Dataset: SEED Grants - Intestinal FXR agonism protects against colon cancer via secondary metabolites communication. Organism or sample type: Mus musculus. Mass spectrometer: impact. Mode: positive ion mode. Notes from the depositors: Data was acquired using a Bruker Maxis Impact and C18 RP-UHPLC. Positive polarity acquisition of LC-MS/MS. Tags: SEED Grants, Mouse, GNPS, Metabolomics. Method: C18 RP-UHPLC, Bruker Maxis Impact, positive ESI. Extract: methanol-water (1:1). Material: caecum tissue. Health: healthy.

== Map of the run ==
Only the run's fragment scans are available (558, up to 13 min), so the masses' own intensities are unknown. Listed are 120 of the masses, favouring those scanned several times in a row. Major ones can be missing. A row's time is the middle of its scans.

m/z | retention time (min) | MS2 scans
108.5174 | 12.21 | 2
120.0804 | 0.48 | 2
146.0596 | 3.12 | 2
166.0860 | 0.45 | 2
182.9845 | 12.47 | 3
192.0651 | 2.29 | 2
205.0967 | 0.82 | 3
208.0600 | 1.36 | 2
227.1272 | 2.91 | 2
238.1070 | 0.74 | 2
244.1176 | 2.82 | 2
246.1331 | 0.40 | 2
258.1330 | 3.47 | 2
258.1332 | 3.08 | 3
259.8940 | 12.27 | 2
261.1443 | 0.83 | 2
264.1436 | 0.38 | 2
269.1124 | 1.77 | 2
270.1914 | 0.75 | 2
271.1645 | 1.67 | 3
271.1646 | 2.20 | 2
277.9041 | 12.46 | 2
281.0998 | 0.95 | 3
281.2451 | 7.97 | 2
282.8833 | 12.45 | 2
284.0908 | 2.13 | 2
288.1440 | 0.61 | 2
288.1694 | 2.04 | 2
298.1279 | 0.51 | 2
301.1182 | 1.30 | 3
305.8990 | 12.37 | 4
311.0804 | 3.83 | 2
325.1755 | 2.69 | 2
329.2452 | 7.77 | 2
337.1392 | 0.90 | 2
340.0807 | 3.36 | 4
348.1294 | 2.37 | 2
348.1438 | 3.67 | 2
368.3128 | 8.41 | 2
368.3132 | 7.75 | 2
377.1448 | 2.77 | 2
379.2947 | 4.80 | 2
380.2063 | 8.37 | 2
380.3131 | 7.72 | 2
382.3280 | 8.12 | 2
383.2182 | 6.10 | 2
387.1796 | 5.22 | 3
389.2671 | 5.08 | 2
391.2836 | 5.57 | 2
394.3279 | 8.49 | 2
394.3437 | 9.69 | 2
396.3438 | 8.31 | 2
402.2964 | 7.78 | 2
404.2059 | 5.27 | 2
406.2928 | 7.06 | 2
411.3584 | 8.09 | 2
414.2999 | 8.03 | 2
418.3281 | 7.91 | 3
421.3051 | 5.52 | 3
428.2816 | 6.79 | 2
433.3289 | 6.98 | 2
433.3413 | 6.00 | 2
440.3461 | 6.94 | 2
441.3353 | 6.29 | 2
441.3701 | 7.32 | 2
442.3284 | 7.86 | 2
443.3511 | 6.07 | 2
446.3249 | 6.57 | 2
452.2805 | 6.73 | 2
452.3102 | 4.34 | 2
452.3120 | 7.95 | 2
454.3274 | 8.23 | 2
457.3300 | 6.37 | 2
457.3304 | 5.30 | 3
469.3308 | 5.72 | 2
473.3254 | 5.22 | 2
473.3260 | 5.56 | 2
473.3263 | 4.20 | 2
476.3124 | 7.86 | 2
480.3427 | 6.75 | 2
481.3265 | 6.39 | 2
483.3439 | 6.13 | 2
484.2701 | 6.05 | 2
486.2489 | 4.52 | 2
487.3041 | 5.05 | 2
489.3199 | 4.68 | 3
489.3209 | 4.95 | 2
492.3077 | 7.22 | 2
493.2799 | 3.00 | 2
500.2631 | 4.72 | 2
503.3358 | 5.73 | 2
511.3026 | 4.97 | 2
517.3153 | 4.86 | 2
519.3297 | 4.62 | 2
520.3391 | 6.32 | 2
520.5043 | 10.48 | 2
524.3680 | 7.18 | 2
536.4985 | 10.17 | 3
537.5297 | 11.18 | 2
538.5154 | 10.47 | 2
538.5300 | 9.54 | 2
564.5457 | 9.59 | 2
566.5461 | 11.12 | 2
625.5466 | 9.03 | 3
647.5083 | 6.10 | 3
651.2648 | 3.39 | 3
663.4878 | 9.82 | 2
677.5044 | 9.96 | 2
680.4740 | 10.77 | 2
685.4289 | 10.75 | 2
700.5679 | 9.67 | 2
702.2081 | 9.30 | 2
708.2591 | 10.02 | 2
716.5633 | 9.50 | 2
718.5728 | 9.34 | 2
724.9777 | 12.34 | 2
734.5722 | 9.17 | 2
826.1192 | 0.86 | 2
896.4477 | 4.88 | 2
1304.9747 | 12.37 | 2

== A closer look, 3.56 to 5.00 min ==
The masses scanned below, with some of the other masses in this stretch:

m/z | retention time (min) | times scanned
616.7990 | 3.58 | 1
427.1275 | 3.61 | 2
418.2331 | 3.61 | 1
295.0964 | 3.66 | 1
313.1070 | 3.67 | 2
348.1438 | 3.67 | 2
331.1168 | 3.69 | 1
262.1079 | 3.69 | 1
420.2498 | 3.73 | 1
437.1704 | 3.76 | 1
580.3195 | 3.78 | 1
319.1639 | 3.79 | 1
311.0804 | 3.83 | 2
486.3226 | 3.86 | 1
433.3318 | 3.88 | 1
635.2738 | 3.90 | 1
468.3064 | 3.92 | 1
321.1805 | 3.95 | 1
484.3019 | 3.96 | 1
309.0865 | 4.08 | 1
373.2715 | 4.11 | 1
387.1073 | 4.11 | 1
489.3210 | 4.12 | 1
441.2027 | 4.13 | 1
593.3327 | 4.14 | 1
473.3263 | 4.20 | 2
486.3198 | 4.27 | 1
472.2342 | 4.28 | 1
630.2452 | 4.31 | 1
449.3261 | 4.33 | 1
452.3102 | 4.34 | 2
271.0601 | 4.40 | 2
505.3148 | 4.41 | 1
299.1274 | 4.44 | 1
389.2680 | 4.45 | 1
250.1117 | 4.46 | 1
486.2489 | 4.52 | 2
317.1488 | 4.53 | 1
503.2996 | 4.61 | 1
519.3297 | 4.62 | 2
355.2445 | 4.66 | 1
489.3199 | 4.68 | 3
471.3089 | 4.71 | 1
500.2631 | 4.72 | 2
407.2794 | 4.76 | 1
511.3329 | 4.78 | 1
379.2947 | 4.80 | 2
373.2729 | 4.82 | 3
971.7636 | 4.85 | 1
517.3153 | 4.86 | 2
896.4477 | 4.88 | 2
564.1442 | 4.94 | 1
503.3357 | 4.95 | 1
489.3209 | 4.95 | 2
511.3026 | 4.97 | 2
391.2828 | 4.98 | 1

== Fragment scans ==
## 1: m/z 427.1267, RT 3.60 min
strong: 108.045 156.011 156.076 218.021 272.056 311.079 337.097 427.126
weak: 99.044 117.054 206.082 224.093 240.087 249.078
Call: Ion C17H23N4O7S+, likely [M+H]+ of C17H22N4O7S; structure open. Likely class: Benzene and substituted derivatives.
Annotated peaks:
99.044 C5H7O2+
108.045 C6H6NO+
117.054 C5H9O3+
156.011 C6H6NO2S+
156.076 C6H10N3O2+
224.093 C8H18NO4S+
311.079 C12H15N4O4S+
337.097 C14H17N4O4S+ loss of C3H6O3
427.126 C17H23N4O7S+ (precursor)

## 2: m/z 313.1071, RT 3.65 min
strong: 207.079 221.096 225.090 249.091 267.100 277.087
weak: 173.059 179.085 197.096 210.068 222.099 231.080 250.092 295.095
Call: Ion C18H17O5+, likely [M+H]+ of C18H16O5; structure open.
Annotated peaks:
173.059 C11H9O2+
179.085 C14H11+
197.096 C14H13O+
207.079 C15H11O+
221.096 C16H13O+ loss of C2H4O4
225.090 C15H13O2+ loss of C3H4O3
231.080 C17H11O+
249.091 C17H13O2+ loss of CH2O2 + H2O
267.100 C17H15O3+ loss of CH2O2
277.087 C18H13O3+ loss of 2 H2O
295.095 C18H15O4+ loss of H2O

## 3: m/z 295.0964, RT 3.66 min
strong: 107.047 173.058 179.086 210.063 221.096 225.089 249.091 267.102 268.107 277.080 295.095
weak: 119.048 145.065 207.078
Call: Appears at about the same time as scan 2, and the two masses fit one molecule, C18H16O5, as [M+H]+ there and [M+H-H2O]+ here. The ion is then C18H15O4+.
Annotated peaks:
107.047 C7H7O+
119.048 C8H7O+
145.065 C10H9O+
173.058 C11H9O2+
179.086 C14H11+
207.078 C15H11O+ loss of C3H4O3
221.096 C16H13O+ loss of C2H2O3
225.089 C15H13O2+ loss of C3H2O2
249.091 C17H13O2+ loss of CH2O2
267.102 C17H15O3+ loss of CO
295.095 C18H15O4+ (precursor)

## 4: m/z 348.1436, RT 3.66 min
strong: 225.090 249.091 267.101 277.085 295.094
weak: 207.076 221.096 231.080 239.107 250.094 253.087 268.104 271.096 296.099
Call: Ion C18H22NO6+, likely [M+NH4]+ of C18H18O6; structure open.
Annotated peaks:
221.096 C16H13O+
225.090 C15H13O2+
231.080 C17H11O+
239.107 C16H15O2+
249.091 C17H13O2+
253.087 C16H13O3+
267.101 C17H15O3+
271.096 C16H15O4+ loss of C2H7NO2
277.085 C18H13O3+
295.094 C18H15O4+ loss of 2 H2O + NH3
Possible structures for C18H18O6 [M+NH4]+ (probability):
O=C(O)CCc1ccc(O)c(-c2cc(CCC(=O)O)ccc2O)c1: 0.09
2,2-bis(3-hydroxyphenyl)hexanedioic acid, O=C(O)CCCC(C(=O)O)(c1cccc(O)c1)c1cccc(O)c1: 0.04
O=C(O)CCc1cccc(O)c1-c1c(O)cccc1CCC(=O)O (in silico): 0.03
other: 0.84

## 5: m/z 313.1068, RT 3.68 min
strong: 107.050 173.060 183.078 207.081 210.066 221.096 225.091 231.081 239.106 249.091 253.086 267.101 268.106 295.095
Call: Appears at about the same time as scan 4, and together they fit one molecule, C18H18O6, as [M+NH4]+ there and [M+H-H2O]+ here. So this ion is probably C18H17O5+.
Annotated peaks:
107.050 C7H7O+
173.060 C11H9O2+
183.078 C13H11O+
207.081 C15H11O+
221.096 C16H13O+ loss of C2H4O4
225.091 C15H13O2+ loss of C3H4O3
231.081 C17H11O+
239.106 C16H15O2+ loss of C2H2O3
249.091 C17H13O2+ loss of CH2O2 + H2O
253.086 C16H13O3+ loss of C2H4O2
267.101 C17H15O3+ loss of CH2O2
295.095 C18H15O4+ loss of H2O

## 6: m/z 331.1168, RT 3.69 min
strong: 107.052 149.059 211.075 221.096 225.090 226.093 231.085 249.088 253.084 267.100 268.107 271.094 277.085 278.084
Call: Comes out with scan 4, and the two masses fit one molecule, C18H18O6, as [M+NH4]+ there and [M+H]+ here. That would make the ion C18H19O6+.
Annotated peaks:
149.059 C9H9O2+
211.075 C14H11O2+
221.096 C16H13O+
225.090 C15H13O2+
231.085 C10H15O6+
249.088 C17H13O2+
253.084 C16H13O3+ loss of C2H6O3
267.100 C17H15O3+ loss of CH2O2 + H2O
271.094 C16H15O4+ loss of C2H4O2
277.085 C18H13O3+ loss of 3 H2O
Possible structures for C18H18O6 [M+H]+ (probability):
Deoxyfrenolicin, CCCC1OC(CC(=O)O)CC2=C1C(=O)c1c(O)cccc1C2=O: 0.36
other: 0.64

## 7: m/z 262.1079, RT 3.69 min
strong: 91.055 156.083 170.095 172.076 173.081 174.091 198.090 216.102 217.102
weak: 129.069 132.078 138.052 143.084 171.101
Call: Ion C14H16NO4+, likely [M+H]+ of C14H15NO4; structure open.
Annotated peaks:
91.055 C7H7+
129.069 C10H9+
132.078 C9H10N+
138.052 C7H8NO2+
143.084 C11H11+
170.095 C12H12N+ loss of C2H4O4
172.076 C11H10NO+ loss of C3H6O3
173.081 C8H13O4+ loss of C6H3N
174.091 C11H12NO+ loss of C3H4O3
198.090 C13H12NO+ loss of CH2O2 + H2O
216.102 C13H14NO2+ loss of CH2O2

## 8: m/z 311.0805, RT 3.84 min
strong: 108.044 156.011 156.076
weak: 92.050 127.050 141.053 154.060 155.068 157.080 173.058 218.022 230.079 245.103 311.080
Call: [M+H]+ of C12H14N4O4S, probably Sulfadimethoxine, COc1cc(NS(=O)(=O)c2ccc(N)cc2)nc(OC)n1.
Annotated peaks:
92.050 C6H6N+ (piece *c1ccc(N)cc1)
108.044 C6H6NO+
141.053 C7H9O3+
154.060 C6H8N3O2+ (piece *Nc1cc(OC)nc(OC)n1)
156.011 C6H6NO2S+ (piece *S(=O)(=O)c1ccc(N)cc1)
156.076 C6H10N3O2+ (piece *Nc1cc(OC)nc(OC)n1)
218.022 C6H8N3O4S+ (piece *S(=O)(=O)Nc1cc(OC)nc(OC)n1)
245.103 C12H13N4O2+ loss of H2O2S
311.080 C12H15N4O4S+ (precursor)
Possible structures for C12H14N4O4S [M+H]+ (probability):
Sulfadimethoxine, COc1cc(NS(=O)(=O)c2ccc(N)cc2)nc(OC)n1: 0.78
sulphamoprine, COc1cc(OC)nc(NS(=O)(=O)c2ccc(N)cc2)n1: 0.09
Sulfadoxine, COc1ncnc(NS(=O)(=O)c2ccc(N)cc2)c1OC: 0.05
other: 0.08

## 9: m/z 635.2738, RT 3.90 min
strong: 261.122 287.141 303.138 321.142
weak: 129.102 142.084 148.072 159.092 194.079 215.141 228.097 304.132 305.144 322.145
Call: Ion formula probably C33H39N4O9+. This scan alone may not settle the call.
Annotated peaks:
129.102 C6H13N2O+
142.084 C7H12NO2+
159.092 C10H11N2+
194.079 C10H12NO3+
215.141 C15H19O+
228.097 C9H14N3O4+
261.122 C14H17N2O3+
321.142 C16H21N2O5+

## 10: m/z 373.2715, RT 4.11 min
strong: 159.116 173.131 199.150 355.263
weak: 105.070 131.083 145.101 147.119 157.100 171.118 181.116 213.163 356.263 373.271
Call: Composition C24H37O3+; not identified further.
Annotated peaks:
105.070 C8H9+
145.101 C11H13+
157.100 C12H13+
159.116 C12H15+
173.131 C13H17+
213.163 C16H21+
355.263 C24H35O2+ loss of H2O
373.271 C24H37O3+ (precursor)

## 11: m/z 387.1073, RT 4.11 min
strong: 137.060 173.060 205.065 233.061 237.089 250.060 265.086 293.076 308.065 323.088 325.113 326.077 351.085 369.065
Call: Ion C20H19O8+, likely [M+H]+ of C20H18O8; structure open.
Annotated peaks:
137.060 C8H9O2+
173.060 C11H9O2+
205.065 C15H9O+
233.061 C16H9O2+
237.089 C16H13O2+
265.086 C17H13O3+
293.076 C18H13O4+ loss of C2H6O4
323.088 C19H15O5+ loss of CH2O2 + H2O
351.085 C20H15O6+ loss of 2 H2O
Possible structures for C20H18O8 [M+H]+ (probability):
DCA-CC, COc1cc(C2Oc3c(OC)cc(C=CC(=O)O)cc3C2C(=O)O)ccc1O: 0.30
COc1cc(C=C(C(=O)O)C(=Cc2ccc(O)c(OC)c2)C(=O)O)ccc1O: 0.10
8,5'-Diferulic acid, COc1cc(C=C(C(=O)O)c2cc(C=CC(=O)O)cc(OC)c2O)ccc1O: 0.08
COc1cc(C=C(C(=O)O)c2c(C=CC(=O)O)ccc(OC)c2O)ccc1O: 0.07
3,4-bis(4-hydroxy-3-methoxyphenyl)hexa-2,4-dienedioic acid, COc1cc(C(=CC(=O)O)C(=CC(=O)O)c2ccc(O)c(OC)c2)ccc1O: 0.03
other: 0.42

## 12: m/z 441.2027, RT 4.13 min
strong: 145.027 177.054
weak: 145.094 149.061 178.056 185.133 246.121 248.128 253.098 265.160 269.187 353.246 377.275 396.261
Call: [M+H]+ of C24H28N2O6; probably Diferuloyl putrescine, COc1cc(C=CC(=O)NCCCCNC(=O)C=Cc2ccc(O)c(OC)c2)ccc1O or a near isomer.
Annotated peaks:
145.027 C9H5O2+
177.054 C10H9O3+
185.133 C14H17+
248.128 C14H18NO3+
253.098 C15H13N2O2+
Possible structures for C24H28N2O6 [M+H]+ (probability):
Diferuloyl putrescine, COc1cc(C=CC(=O)NCCCCNC(=O)C=Cc2ccc(O)c(OC)c2)ccc1O: 0.47
other: 0.53

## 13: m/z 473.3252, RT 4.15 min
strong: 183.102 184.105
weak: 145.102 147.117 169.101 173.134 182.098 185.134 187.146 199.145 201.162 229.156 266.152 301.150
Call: Ion formula probably C29H45O5+. This scan alone may not settle the call.
Annotated peaks:
147.117 C11H15+
183.102 C10H15O3+
187.146 C14H19+

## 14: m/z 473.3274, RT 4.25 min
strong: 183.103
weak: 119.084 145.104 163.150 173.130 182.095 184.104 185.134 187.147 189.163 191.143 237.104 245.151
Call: Ion formula probably C29H45O5+. This scan alone may not settle the call.

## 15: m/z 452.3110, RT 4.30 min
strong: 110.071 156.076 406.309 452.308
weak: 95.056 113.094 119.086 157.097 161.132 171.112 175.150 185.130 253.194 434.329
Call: Ion C24H42N3O5+, likely [M+H]+ of C24H41N3O5; structure open. This scan alone may not settle the call.
Annotated peaks:
110.071 C5H8N3+
119.086 C9H11+
156.076 C6H10N3O2+
157.097 C7H13N2O2+
161.132 C12H17+
171.112 C8H15N2O2+
185.130 C14H17+
452.308 C24H42N3O5+ (precursor)
Possible structures for C24H41N3O5 [M+H]+ (probability):
O=C(O)CCCCCCCCCCCCCCCCC(=O)NC(Cc1cnc[nH]1)C(=O)O (in silico): 0.17
other: 0.83

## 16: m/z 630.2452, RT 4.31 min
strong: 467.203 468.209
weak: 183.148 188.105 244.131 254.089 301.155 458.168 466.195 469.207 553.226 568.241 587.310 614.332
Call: Ranked ion formulas (unconfirmed): C27H40N3O14+ 0.11.

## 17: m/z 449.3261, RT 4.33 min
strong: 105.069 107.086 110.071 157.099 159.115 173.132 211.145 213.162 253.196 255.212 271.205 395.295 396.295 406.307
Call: Composition C27H45O5+; not identified further.
Annotated peaks:
105.069 C8H9+
107.086 C8H11+
157.099 C12H13+
159.115 C12H15+
173.132 C13H17+
211.145 C16H19+
213.162 C16H21+
271.205 C19H27O+
395.295 C27H39O2+ loss of 3 H2O
Possible structures (probability):
CC(CCC(O)C(C)C1C(O)CC2C3C(O)CC4CC(O)CCC4(C)C3CCC21C)C(=O)O as [M+H-H2O]+: 0.17
CC(CCC(O)C(C)C1CCC2C3C(O)CC4CC(O)CCC4(C)C3CC(O)C12C)C(=O)O as [M+H-H2O]+: 0.09
CC1CCC(C(C)C2CCC3C4C(O)CC5CC(O)CCC5(C)C4CC(O)C23C)OC1=O as [M+H]+: 0.03
CC(CCC(O)C(C)C(=O)O)C1C(O)CC2C3C(O)CC4CC(O)CCC4(C)C3CCC21C as [M+H-H2O]+: 0.03
other: 0.68

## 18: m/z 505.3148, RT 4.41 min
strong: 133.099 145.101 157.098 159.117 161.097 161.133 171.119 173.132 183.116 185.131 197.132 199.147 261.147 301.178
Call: Composition C29H45O7+; not identified further.
Annotated peaks:
133.099 C10H13+
145.101 C11H13+
157.098 C12H13+
159.117 C12H15+
161.133 C12H17+
173.132 C13H17+
183.116 C14H15+
185.131 C14H17+
197.132 C15H17+
199.147 C15H19+
261.147 C16H21O3+
301.178 C19H25O3+
Possible structures for C29H44O7 [M+H]+ (probability):
COC(=O)CCC(C)C1CCC2C3C(OC(C)=O)CC4CC(OC(C)=O)CCC4(C)C3CC(=O)C12C: 0.05
COC(=O)CCC(C)C1CCC2C3C(OC(C)=O)CC4C(OC(C)=O)C(=O)CCC4(C)C3CCC12C: 0.04
COC(=O)CCC(C)C1CCC2C3CCC4CC(OC(C)=O)CCC4(C)C3C(=O)C(OC(C)=O)C12C: 0.04
other: 0.87

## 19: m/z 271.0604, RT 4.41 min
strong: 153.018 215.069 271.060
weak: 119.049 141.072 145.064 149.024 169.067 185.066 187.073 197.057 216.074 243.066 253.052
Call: Composition C15H11O5+; not identified further.

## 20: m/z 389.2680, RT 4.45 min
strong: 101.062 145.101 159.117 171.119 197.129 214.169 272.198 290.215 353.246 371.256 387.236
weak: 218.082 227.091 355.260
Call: Ion formula probably C24H37O4+.

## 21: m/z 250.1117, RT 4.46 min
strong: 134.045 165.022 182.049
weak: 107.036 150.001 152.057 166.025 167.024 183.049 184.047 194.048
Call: Ion C11H16N5S+, likely [M+H]+ of C11H15N5S; structure open.
Annotated peaks:
134.045 C5H4N5+
165.022 C6H5N4S+ loss of C5H11N
182.049 C6H8N5S+ loss of C5H8
194.048 C7H8N5S+ loss of C4H8
Possible structures for C11H15N5S [M+H]+ (probability):
N-(3-methylbut-2-enyl)-2-methylsulfanyl-7H-purin-6-amine, CSc1nc(NCC=C(C)C)c2[nH]cnc2n1: 0.34
other: 0.66

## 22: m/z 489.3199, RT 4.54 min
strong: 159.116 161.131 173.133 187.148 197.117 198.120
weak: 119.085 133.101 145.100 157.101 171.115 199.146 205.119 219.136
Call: Ion formula probably C29H45O6+.
Annotated peaks:
119.085 C9H11+
133.101 C10H13+
145.100 C11H13+
157.101 C12H13+
159.116 C12H15+
161.131 C12H17+
171.115 C13H15+
173.133 C13H17+
187.148 C14H19+
197.117 C11H17O3+
199.146 C15H19+
205.119 C13H17O2+
219.136 C14H19O2+
Possible structures for C29H44O6 [M+H]+ (probability):
CC1(C)CCC2(C(=O)O)CCC3=C(CCC4C3(C)CCC3C4(C)CC(O)C(O)C3(C)C(=O)O)C2C1: 0.15
other: 0.85

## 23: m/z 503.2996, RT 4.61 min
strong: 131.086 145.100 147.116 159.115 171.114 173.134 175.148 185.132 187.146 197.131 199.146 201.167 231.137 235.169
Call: Ranked ion formulas (unconfirmed): C26H47O7S+ 0.15.

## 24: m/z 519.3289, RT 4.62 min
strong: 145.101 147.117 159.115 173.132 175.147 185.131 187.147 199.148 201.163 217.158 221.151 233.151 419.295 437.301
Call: Ion C30H47O7+, likely [M+H]+ of C30H46O7; structure open.
Annotated peaks:
145.101 C11H13+
147.117 C11H15+
159.115 C12H15+
173.132 C13H17+
175.147 C13H19+
185.131 C14H17+
187.147 C14H19+
199.148 C15H19+
201.163 C15H21+
217.158 C15H21O+
221.151 C14H21O2+
233.151 C15H21O2+
437.301 C29H41O3+

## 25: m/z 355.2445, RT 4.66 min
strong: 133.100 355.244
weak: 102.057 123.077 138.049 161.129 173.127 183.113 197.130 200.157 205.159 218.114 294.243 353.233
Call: Ion formula probably C20H35O5+. This scan alone may not settle the call.

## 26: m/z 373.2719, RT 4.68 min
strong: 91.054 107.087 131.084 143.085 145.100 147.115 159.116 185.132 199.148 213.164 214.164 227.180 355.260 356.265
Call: Composition C24H37O3+; not identified further. Likely class: Steroids and steroid derivatives.
Annotated peaks:
91.054 C7H7+
131.084 C10H11+
143.085 C11H11+
145.100 C11H13+
147.115 C11H15+
159.116 C12H15+
185.132 C14H17+
199.148 C15H19+
213.164 C16H21+
227.180 C17H23+
355.260 C24H35O2+ loss of H2O

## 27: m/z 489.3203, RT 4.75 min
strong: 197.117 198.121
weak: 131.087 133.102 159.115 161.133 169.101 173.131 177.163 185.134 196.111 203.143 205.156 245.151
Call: Ion formula probably C29H45O6+. This scan alone may not settle the call.
Annotated peaks:
159.115 C12H15+
169.101 C13H13+
173.131 C13H17+
177.163 C13H21+
197.117 C11H17O3+
203.143 C14H19O+
205.156 C14H21O+
245.151 C16H21O2+

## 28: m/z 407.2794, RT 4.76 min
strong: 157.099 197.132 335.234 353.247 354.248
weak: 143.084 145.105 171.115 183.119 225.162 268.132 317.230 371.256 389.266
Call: Composition C24H39O5+; not identified further.
Annotated peaks:
143.084 C11H11+
157.099 C12H13+
171.115 C13H15+
197.132 C15H17+
317.230 C17H33O5+ loss of C7H6
335.234 C24H31O+
353.247 C24H33O2+ loss of 3 H2O
371.256 C24H35O3+ loss of 2 H2O
389.266 C24H37O4+ loss of H2O

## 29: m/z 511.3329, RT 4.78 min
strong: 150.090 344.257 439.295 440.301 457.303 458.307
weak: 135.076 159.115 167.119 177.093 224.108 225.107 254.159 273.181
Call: Ion C27H47N2O7+, likely [M+H]+ of C27H46N2O7; structure open. This scan alone may not settle the call.
Annotated peaks:
135.076 C4H11N2O3+
150.090 C9H12NO+
159.115 C12H15+
167.119 C9H15N2O+
224.108 C15H14NO+
225.107 C7H17N2O6+
254.159 C10H24NO6+
344.257 C22H34NO2+
439.295 C27H39N2O3+
457.303 C27H41N2O4+ loss of 3 H2O

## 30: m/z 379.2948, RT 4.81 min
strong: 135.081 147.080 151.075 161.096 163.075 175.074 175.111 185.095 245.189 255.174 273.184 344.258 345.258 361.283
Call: Ion formula probably C22H39N2O3+.
Annotated peaks:
135.081 C9H11O+
147.080 C10H11O+
151.075 C9H11O2+
161.096 C11H13O+
163.075 C10H11O2+
175.074 C11H11O2+
175.111 C12H15O+
185.095 C13H13O+
245.189 C17H25O+
344.258 C22H34NO2+ loss of H2O + NH3
361.283 C22H37N2O2+ loss of H2O

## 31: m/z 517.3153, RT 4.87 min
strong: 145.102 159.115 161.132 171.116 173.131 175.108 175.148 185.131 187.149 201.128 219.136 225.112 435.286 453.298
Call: Ion C30H45O7+, likely [M+H]+ of C30H44O7; structure open.
Annotated peaks:
145.102 C11H13+
159.115 C12H15+
161.132 C12H17+
171.116 C13H15+
173.131 C13H17+
175.148 C13H19+
185.131 C14H17+
187.149 C14H19+
201.128 C14H17O+
219.136 C14H19O2+
225.112 C12H17O4+
435.286 C29H39O3+
453.298 C29H41O4+ loss of CH2O2 + H2O

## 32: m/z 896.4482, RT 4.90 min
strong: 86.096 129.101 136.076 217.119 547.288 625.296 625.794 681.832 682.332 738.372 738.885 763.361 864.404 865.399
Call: Losses from the precursor: CH5N to 865.399. Low-mass fragments fit 86.096 C5H12N+.

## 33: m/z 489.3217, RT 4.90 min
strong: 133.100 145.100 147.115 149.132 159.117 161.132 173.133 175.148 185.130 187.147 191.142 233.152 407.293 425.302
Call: Ion C29H45O6+, likely [M+H]+ of C29H44O6; structure open.
Annotated peaks:
133.100 C10H13+
145.100 C11H13+
147.115 C11H15+
149.132 C11H17+
159.117 C12H15+
161.132 C12H17+
175.148 C13H19+
185.130 C14H17+
187.147 C14H19+
191.142 C13H19O+
233.152 C15H21O2+
407.293 C28H39O2+
425.302 C28H41O3+ loss of CH2O2 + H2O
Possible structures for C29H44O6 [M+H]+ (probability):
CC1(C)CCC2(C(=O)O)CCC3=C(CCC4C3(C)CCC3C4(C)CC(O)C(O)C3(C)C(=O)O)C2C1: 0.15
other: 0.85

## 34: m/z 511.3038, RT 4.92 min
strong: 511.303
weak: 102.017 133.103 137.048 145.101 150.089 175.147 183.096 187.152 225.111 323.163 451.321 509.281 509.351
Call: Comes out with scan 33, and the two masses fit one molecule, C29H44O6, as [M+H]+ there and [M+Na]+ here. So this ion is probably C29H44NaO6+.

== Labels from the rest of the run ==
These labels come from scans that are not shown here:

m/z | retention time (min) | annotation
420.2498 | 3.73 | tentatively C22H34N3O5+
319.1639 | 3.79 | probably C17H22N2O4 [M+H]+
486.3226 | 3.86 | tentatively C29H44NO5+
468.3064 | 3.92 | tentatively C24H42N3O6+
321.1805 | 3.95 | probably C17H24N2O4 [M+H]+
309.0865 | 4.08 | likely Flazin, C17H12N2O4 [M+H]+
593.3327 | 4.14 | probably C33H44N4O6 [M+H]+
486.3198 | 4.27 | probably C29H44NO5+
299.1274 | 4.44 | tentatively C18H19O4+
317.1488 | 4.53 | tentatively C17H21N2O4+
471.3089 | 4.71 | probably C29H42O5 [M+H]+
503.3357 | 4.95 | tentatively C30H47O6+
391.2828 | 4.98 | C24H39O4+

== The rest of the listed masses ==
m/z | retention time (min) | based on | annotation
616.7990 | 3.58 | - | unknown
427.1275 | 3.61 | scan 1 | probably C17H22N4O7S [M+H]+
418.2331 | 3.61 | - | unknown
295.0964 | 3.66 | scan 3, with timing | probably [M+H-2H2O]+ of the molecule that gives 348.1438 (C18H18O6)
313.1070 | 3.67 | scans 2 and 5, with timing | probably [M+H-H2O]+ of the molecule that gives 348.1438 (C18H18O6)
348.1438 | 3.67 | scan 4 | probably C18H18O6 [M+NH4]+
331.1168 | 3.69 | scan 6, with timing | probably [M+H]+ of the molecule that gives 348.1438 (C18H18O6)
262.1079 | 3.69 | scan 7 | probably C14H15NO4 [M+H]+
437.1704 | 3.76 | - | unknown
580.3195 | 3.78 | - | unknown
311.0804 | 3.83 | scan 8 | likely Sulfadimethoxine, C12H14N4O4S [M+H]+, often an added standard
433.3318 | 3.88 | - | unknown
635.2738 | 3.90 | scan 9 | tentatively C33H39N4O9+
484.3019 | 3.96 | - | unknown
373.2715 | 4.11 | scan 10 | C24H37O3+
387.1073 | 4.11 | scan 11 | probably C20H18O8 [M+H]+
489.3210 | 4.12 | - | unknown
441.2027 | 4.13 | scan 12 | likely Diferuloyl putrescine or an isomer, C24H28N2O6 [M+H]+
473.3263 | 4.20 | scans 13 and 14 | tentatively C29H45O5+
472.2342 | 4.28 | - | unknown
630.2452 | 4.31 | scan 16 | unknown
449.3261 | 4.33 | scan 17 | C27H45O5+
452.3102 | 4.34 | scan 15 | probably C24H41N3O5 [M+H]+
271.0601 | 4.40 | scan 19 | probably C15H11O5+
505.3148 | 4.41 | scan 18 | C29H45O7+
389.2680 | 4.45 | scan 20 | tentatively C24H37O4+
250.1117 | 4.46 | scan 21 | probably C11H15N5S [M+H]+
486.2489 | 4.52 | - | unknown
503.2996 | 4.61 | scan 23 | unknown
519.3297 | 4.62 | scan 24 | probably C30H46O7 [M+H]+
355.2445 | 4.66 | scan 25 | tentatively C20H35O5+
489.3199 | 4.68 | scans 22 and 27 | tentatively C29H45O6+
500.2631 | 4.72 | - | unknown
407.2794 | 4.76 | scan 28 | C24H39O5+
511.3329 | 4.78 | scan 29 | probably C27H46N2O7 [M+H]+
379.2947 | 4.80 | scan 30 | tentatively C22H39N2O3+
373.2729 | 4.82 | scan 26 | C24H37O3+
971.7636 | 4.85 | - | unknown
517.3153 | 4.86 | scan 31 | probably C30H44O7 [M+H]+
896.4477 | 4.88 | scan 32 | unknown
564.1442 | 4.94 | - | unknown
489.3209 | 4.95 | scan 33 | probably C29H44O6 [M+H]+
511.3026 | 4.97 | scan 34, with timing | probably [M+Na]+ of the molecule that gives 489.3209 (C29H44O6)

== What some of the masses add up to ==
- At 3.67 min, 4 masses probably come from one molecule, C18H18O6: 348.1438 [M+NH4]+, 331.1168 [M+H]+, 313.1070 [M+H-H2O]+ and 295.0964 [M+H-2H2O]+.
- At 4.95 min, 2 masses probably come from one molecule, C29H44O6: 489.3209 [M+H]+ and 511.3026 [M+Na]+.